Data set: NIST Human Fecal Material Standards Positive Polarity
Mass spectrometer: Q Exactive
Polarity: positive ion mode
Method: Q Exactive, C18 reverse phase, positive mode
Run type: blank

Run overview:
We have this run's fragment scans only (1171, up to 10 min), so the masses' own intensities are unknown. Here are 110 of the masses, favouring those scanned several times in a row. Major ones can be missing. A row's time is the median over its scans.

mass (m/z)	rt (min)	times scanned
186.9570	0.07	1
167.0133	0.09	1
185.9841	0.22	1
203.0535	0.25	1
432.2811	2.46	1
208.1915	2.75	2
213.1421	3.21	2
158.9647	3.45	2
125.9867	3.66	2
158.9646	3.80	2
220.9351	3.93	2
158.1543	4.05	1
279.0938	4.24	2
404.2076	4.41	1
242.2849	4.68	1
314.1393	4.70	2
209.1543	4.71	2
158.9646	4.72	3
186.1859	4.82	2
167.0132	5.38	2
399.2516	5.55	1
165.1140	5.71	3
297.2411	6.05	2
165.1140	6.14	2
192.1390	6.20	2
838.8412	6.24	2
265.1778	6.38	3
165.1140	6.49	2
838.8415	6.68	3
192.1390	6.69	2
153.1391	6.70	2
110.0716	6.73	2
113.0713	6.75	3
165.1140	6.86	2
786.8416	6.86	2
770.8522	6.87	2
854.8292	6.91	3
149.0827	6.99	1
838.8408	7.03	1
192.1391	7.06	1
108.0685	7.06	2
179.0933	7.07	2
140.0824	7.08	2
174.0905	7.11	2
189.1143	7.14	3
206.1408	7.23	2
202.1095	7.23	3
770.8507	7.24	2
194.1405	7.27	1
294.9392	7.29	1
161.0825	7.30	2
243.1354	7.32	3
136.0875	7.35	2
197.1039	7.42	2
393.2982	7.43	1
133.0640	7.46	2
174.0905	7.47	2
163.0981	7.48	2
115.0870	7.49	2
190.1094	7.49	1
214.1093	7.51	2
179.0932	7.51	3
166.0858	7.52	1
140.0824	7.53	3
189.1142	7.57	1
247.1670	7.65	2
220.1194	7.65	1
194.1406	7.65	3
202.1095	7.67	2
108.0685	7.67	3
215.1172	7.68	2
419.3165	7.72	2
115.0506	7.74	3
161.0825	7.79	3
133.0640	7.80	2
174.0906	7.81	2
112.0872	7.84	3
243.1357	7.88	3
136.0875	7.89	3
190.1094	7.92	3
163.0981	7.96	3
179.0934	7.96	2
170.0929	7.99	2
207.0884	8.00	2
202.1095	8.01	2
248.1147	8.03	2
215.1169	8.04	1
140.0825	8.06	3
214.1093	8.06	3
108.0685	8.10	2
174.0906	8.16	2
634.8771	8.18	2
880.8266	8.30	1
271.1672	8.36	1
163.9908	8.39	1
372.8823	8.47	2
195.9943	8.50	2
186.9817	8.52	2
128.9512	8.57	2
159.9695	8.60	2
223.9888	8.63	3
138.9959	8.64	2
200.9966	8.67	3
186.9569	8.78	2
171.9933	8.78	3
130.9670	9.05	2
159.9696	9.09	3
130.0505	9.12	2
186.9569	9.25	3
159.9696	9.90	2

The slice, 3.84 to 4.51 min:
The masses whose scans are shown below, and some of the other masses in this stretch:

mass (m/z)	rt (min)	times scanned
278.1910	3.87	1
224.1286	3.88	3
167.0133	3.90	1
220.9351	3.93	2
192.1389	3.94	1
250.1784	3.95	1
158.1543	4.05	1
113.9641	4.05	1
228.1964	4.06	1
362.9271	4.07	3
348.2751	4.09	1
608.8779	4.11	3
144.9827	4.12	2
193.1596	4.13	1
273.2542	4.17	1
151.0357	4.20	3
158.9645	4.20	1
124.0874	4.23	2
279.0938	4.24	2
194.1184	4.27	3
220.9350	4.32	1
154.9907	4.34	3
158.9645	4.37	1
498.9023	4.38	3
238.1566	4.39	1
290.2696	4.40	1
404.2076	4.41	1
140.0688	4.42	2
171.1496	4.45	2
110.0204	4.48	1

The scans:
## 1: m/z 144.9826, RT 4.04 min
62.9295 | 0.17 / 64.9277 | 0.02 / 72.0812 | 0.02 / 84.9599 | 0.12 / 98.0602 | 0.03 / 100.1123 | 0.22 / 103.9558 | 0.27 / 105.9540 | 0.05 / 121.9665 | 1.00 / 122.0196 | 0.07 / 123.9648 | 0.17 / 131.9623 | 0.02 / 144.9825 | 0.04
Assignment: Reads as inorganic or metal-containing ion.

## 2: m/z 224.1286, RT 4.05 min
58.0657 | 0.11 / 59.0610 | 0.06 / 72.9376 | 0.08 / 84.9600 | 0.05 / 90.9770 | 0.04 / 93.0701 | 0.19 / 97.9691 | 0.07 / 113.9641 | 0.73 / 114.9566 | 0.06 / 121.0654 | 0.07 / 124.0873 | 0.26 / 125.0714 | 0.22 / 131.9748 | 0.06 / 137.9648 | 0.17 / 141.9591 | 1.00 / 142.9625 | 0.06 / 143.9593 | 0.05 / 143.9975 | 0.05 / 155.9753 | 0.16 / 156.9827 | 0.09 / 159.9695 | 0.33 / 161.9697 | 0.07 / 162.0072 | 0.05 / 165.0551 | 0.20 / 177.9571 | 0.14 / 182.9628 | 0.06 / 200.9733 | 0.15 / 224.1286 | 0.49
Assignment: Best ion formula, uncertain: C12H18NO3+. The call may need more than this one scan. Much of the strong signal is not assigned to this ion.

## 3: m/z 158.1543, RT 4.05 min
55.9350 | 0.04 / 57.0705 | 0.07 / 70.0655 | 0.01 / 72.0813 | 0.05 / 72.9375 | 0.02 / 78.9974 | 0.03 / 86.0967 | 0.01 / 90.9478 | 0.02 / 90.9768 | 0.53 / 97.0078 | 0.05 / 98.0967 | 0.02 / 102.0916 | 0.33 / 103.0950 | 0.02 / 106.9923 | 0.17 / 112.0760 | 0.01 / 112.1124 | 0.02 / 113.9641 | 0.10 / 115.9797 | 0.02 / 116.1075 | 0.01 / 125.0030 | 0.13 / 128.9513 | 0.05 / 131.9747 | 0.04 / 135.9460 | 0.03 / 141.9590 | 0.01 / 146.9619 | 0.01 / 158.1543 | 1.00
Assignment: The ion is C9H20NO+.

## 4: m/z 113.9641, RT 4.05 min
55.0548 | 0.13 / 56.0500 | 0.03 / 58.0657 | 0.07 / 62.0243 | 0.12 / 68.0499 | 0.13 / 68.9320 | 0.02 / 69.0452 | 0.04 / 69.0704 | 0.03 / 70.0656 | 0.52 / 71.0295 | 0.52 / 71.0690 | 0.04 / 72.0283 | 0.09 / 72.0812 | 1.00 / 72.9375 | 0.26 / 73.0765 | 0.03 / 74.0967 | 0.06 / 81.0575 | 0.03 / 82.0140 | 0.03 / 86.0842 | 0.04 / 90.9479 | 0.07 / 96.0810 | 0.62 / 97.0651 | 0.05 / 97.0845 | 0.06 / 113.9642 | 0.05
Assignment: Likely iron adduct ion: FeC2H4NO+. This scan alone may not settle the call.

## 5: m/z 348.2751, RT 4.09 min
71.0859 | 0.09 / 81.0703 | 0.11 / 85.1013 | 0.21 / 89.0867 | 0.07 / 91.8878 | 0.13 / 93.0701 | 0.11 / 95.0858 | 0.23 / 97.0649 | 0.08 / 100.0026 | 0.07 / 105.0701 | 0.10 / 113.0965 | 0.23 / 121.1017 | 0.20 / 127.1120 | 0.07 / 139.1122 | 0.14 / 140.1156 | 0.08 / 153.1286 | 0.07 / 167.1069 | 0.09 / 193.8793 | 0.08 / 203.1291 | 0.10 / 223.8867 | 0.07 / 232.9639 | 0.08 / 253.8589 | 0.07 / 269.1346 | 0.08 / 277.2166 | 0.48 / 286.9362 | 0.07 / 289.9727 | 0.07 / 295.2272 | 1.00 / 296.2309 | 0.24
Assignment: Best ion formula, uncertain: C18H38NO5+.
Peaks:
- 71.0859 = C5H11+
- 81.0703 = C6H9+
- 85.1013 = C6H13+
- 93.0701 = C7H9+
- 95.0858 = C7H11+
- 97.0649 = C6H9O+
- 105.0701 = C8H9+
- 113.0965 = C7H13O+
- 121.1017 = C9H13+
- 127.1120 = C8H15O+
- 139.1122 = C9H15O+
- 153.1286 = C10H17O+
- 167.1069 = C10H15O2+
- 203.1291 = C10H19O4+ loss of C8H19NO
- 277.2166 = C18H29O2+
- 295.2272 = C18H31O3+ loss of 2 H2O + NH3

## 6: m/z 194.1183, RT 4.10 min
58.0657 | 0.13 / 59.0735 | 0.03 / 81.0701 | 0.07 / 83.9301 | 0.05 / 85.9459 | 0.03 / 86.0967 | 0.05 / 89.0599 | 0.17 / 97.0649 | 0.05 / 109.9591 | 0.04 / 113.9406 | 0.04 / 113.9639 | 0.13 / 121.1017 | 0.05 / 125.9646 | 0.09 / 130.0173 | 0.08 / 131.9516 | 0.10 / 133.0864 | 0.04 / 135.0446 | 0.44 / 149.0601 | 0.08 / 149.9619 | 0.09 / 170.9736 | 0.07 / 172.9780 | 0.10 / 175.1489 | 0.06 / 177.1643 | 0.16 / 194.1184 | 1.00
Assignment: C11H16NO2+; most likely C11H15NO2 as [M+H]+. No structure assigned.
Chance of each structure for C11H15NO2 [M+H]+:
- 1,3-Benzodioxolylbutanamine, CCC(N)Cc1ccc2c(c1)OCO2, p=0.09
- CNC(C)Cc1cccc(C(=O)O)c1 (in silico), p=0.04
- other, p=0.87
Peaks:
- 58.0657 = C3H8N+ loss of C8H8O2
- 81.0701 = C6H9+ loss of C5H7NO2
- 86.0967 = C5H12N+ loss of C6H4O2
- 97.0649 = C6H9O+ loss of C5H7NO
- 121.1017 = C9H13+ loss of C2H3NO2
- 135.0446 = C8H7O2+ loss of C3H9N
- 149.0601 = C9H9O2+ loss of C2H7N
- 194.1184 = C11H16NO2+ precursor

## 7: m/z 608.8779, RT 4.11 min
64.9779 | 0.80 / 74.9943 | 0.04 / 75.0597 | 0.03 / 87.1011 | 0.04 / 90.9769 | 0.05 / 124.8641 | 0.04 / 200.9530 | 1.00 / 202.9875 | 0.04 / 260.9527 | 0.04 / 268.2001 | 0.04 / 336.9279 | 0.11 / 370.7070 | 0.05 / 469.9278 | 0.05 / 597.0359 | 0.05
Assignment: Reads as inorganic or metal-containing ion.

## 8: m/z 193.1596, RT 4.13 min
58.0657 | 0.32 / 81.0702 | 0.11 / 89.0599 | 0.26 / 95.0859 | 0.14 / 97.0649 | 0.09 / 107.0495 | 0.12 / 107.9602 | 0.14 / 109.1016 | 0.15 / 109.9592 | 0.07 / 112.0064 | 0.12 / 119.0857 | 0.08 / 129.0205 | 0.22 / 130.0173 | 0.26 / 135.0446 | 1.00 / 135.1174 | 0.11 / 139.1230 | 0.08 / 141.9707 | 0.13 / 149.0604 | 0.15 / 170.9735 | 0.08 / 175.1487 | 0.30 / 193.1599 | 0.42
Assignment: The ion is C13H21O+. This scan alone may not settle the call. Much of the strong signal is not assigned to this ion.

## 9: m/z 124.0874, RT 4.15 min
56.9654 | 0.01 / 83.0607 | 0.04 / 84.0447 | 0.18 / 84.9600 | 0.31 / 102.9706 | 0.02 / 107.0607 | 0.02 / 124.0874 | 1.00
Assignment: Best ion formula, uncertain: C6H10N3+. The call may need more than this one scan.

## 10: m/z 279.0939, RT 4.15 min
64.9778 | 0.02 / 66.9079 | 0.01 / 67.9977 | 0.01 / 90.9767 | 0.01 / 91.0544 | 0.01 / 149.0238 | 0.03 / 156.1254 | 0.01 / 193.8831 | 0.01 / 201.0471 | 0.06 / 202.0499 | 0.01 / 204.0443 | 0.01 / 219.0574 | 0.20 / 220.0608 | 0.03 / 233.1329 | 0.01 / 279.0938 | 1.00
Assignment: Best ion formula, uncertain: C18H16OP+.

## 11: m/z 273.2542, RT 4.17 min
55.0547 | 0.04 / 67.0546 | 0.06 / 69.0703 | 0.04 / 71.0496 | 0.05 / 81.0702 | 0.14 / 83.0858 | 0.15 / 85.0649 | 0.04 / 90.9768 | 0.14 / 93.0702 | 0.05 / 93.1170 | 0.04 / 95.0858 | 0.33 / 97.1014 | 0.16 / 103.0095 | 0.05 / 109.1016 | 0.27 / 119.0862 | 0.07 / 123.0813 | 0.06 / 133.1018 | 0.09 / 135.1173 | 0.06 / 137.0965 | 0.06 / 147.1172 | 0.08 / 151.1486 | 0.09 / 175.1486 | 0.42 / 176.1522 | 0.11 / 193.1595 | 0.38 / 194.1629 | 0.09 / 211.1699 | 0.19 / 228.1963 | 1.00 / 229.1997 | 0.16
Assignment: Best ion formula, uncertain: C15H33N2O2+. This scan alone may not settle the call.
Peaks:
- 67.0546 = C5H7+
- 69.0703 = C5H9+
- 71.0496 = C4H7O+
- 81.0702 = C6H9+
- 83.0858 = C6H11+ loss of C9H22N2O2
- 85.0649 = C5H9O+ loss of C10H24N2O
- 93.0702 = C7H9+
- 95.0858 = C7H11+
- 97.1014 = C7H13+ loss of C8H20N2O2
- 109.1016 = C8H13+
- 119.0862 = C9H11+
- 123.0813 = C8H11O+
- 133.1018 = C10H13+
- 135.1173 = C10H15+
- 137.0965 = C9H13O+
- 147.1172 = C11H15+
- 228.1963 = C13H26NO2+ loss of C2H7N

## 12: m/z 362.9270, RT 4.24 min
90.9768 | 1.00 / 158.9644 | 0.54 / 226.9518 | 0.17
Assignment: Reads as salt cluster ion.

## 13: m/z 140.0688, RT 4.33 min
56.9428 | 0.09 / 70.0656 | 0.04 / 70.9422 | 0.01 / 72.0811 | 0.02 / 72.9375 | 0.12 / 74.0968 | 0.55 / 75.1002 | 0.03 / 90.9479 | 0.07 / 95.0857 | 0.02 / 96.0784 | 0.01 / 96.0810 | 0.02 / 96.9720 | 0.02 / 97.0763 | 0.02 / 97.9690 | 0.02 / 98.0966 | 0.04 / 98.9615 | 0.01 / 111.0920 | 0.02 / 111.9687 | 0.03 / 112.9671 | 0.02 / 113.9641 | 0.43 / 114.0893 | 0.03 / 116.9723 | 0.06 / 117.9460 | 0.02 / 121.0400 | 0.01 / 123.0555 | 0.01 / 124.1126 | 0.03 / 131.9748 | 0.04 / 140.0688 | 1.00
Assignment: Reads as inorganic or metal-containing ion. This scan alone may not settle the call.

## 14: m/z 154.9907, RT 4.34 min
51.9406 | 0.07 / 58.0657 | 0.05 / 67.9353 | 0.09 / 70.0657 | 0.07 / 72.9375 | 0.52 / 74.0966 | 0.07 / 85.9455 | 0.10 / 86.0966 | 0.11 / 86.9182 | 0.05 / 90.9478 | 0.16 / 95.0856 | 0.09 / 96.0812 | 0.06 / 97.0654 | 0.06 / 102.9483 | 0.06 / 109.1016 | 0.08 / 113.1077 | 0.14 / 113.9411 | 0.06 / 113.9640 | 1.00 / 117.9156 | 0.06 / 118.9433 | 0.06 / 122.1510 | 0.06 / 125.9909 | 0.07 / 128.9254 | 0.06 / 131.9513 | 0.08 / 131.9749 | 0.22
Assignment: Reads as inorganic or metal-containing ion.

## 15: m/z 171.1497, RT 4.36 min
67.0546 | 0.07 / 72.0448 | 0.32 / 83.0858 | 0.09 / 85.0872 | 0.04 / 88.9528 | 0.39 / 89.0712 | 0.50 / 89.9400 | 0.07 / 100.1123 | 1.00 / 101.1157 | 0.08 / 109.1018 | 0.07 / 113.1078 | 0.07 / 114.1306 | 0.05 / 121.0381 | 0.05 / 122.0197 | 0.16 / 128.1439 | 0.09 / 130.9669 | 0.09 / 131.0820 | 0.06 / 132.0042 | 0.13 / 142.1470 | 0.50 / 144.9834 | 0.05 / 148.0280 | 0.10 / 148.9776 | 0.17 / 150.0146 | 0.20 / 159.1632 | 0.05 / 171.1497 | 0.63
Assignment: C9H19N2O+; most likely C9H18N2O as [M+H]+. No structure assigned.
Peaks:
- 67.0546 = C5H7+ loss of C4H12N2O
- 72.0448 = C3H6NO+ loss of C6H13N
- 83.0858 = C6H11+ loss of C3H8N2O
- 89.0712 = C3H9N2O+ loss of C6H10
- 100.1123 = C6H14N+ loss of C3H5NO
- 109.1018 = C8H13+ loss of CH6N2O
- 113.1078 = C6H13N2+ loss of C3H6O
- 128.1439 = C8H18N+ loss of HNCO
- 171.1497 = C9H19N2O+ precursor

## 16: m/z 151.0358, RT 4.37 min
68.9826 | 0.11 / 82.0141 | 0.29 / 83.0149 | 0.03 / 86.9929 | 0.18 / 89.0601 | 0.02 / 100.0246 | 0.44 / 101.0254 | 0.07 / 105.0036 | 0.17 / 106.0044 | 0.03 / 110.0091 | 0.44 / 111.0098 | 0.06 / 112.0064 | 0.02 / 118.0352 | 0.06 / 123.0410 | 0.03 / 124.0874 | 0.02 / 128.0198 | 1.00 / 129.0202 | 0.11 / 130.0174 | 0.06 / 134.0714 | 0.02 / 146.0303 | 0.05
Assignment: Likely magnesium adduct ion: MgC5H7N2O2+.

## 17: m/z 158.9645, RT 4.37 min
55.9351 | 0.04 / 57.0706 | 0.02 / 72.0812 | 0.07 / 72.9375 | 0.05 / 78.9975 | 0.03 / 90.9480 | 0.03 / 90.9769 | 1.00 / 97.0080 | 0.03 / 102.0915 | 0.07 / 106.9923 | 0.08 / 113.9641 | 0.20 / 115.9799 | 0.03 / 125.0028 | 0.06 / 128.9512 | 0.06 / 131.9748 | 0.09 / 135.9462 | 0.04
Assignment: Reads as salt cluster ion. This scan alone may not settle the call.

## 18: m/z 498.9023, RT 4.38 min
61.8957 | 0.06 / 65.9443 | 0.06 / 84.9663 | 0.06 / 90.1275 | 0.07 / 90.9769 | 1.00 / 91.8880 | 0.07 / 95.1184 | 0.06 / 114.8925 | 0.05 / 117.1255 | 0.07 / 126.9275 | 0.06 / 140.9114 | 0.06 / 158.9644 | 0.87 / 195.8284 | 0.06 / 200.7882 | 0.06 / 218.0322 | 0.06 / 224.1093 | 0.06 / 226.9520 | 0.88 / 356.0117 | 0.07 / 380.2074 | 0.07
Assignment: Reads as salt cluster ion.

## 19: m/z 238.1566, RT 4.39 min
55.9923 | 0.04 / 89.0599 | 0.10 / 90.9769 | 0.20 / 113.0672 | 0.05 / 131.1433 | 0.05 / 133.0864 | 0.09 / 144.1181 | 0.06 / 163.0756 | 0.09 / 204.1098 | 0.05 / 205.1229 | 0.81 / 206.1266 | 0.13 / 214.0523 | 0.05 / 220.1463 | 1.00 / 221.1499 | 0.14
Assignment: Precursor loses H2O to 220.1463. Small ions: 131.1433 C8H19O+, 89.0599 C4H9O2+. Candidate ion formulas, none certain: C10H25NO3P+, score 0.58. The first would be C10H24NO3P as [M+H]+. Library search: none.

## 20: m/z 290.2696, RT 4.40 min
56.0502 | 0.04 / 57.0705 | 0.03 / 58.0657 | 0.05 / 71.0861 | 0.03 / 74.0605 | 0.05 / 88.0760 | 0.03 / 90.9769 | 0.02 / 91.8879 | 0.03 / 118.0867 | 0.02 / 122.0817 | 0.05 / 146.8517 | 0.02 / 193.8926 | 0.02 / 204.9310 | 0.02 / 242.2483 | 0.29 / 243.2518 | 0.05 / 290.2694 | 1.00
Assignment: C16H36NO3+; most likely C16H35NO3 as [M+H]+. No structure assigned.
Chance of each structure for C16H35NO3 [M+H]+:
- N,N-bis(2-hydroxyethyl)dodecan-1-amine oxide, CCCCCCCCCCCC[N+]([O-])(CCO)CCO, p=0.49
- other, p=0.51
Peaks:
- 56.0502 = C3H6N+
- 57.0705 = C4H9+
- 58.0657 = C3H8N+
- 71.0861 = C5H11+
- 74.0605 = C3H8NO+
- 88.0760 = C4H10NO+
- 118.0867 = C5H12NO2+ loss of C11H24O
- 122.0817 = C4H12NO3+ loss of C12H24
- 242.2483 = C15H32NO+ loss of CH4O2
- 290.2694 = C16H36NO3+ precursor

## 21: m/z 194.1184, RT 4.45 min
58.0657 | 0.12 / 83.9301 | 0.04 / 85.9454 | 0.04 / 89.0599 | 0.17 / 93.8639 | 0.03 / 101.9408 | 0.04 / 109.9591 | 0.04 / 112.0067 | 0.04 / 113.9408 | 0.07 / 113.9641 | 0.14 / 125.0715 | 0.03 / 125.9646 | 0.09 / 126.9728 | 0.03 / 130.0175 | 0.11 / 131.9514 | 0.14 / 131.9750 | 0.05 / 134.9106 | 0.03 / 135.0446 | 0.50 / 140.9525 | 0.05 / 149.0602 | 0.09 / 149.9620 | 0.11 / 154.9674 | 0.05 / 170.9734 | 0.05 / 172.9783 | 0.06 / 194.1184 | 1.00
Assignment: C11H16NO2+; most likely C11H15NO2 as [M+H]+. No structure assigned.
Chance of each structure for C11H15NO2 [M+H]+:
- 1,3-Benzodioxolylbutanamine, CCC(N)Cc1ccc2c(c1)OCO2, p=0.08
- CNC(C)Cc1cccc(C(=O)O)c1 (in silico), p=0.03
- other, p=0.89
Peaks:
- 58.0657 = C3H8N+ loss of C8H8O2
- 135.0446 = C8H7O2+ loss of C3H9N
- 149.0602 = C9H9O2+ loss of C2H7N
- 194.1184 = C11H16NO2+ precursor

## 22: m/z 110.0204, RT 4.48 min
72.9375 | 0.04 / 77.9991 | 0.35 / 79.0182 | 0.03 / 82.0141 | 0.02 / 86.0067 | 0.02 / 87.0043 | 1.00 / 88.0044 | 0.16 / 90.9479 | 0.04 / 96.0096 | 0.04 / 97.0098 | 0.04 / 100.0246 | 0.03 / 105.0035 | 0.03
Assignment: Reads as inorganic or metal-containing ion.

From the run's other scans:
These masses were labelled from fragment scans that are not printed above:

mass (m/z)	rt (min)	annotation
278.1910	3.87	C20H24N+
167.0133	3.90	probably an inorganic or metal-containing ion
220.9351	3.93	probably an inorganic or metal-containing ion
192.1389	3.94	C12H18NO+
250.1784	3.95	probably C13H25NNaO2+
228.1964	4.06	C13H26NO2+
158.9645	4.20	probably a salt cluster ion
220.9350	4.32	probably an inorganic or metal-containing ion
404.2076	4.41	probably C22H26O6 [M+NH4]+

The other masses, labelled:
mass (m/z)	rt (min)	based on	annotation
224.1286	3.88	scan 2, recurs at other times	tentatively C12H18NO3+ (the spectrum may be mixed) (perhaps background, or a peak's tail)
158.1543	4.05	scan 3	probably C9H20NO+
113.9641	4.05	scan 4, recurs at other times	probably an iron adduct ion (perhaps background, or a peak's tail)
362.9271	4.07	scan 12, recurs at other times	probably a salt cluster ion (perhaps background, or a peak's tail)
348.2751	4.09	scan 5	tentatively C18H38NO5+
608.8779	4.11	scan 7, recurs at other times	probably an inorganic or metal-containing ion (perhaps background, or a peak's tail)
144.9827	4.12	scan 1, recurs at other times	probably an inorganic or metal-containing ion (perhaps background, or a peak's tail)
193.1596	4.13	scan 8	probably C13H21O+ (the spectrum may be mixed)
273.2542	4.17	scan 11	tentatively C15H33N2O2+
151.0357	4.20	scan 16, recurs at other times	probably a magnesium adduct ion (perhaps background, or a peak's tail)
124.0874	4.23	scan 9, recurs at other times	tentatively C6H10N3+ (perhaps background, or a peak's tail)
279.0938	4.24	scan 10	tentatively C18H16OP+
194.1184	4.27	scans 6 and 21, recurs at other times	probably C11H15NO2 [M+H]+ (perhaps background, or a peak's tail)
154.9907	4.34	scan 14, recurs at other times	probably an inorganic or metal-containing ion (perhaps background, or a peak's tail)
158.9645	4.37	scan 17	probably a salt cluster ion
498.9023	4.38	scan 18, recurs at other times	probably a salt cluster ion (perhaps background, or a peak's tail)
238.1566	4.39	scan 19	not assigned
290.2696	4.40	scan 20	probably C16H35NO3 [M+H]+
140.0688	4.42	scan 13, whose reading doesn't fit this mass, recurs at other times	not assigned (perhaps background, or a peak's tail)
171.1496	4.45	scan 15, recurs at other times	probably C9H18N2O [M+H]+ (perhaps background, or a peak's tail)
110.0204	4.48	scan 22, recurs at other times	probably an inorganic or metal-containing ion (perhaps background, or a peak's tail)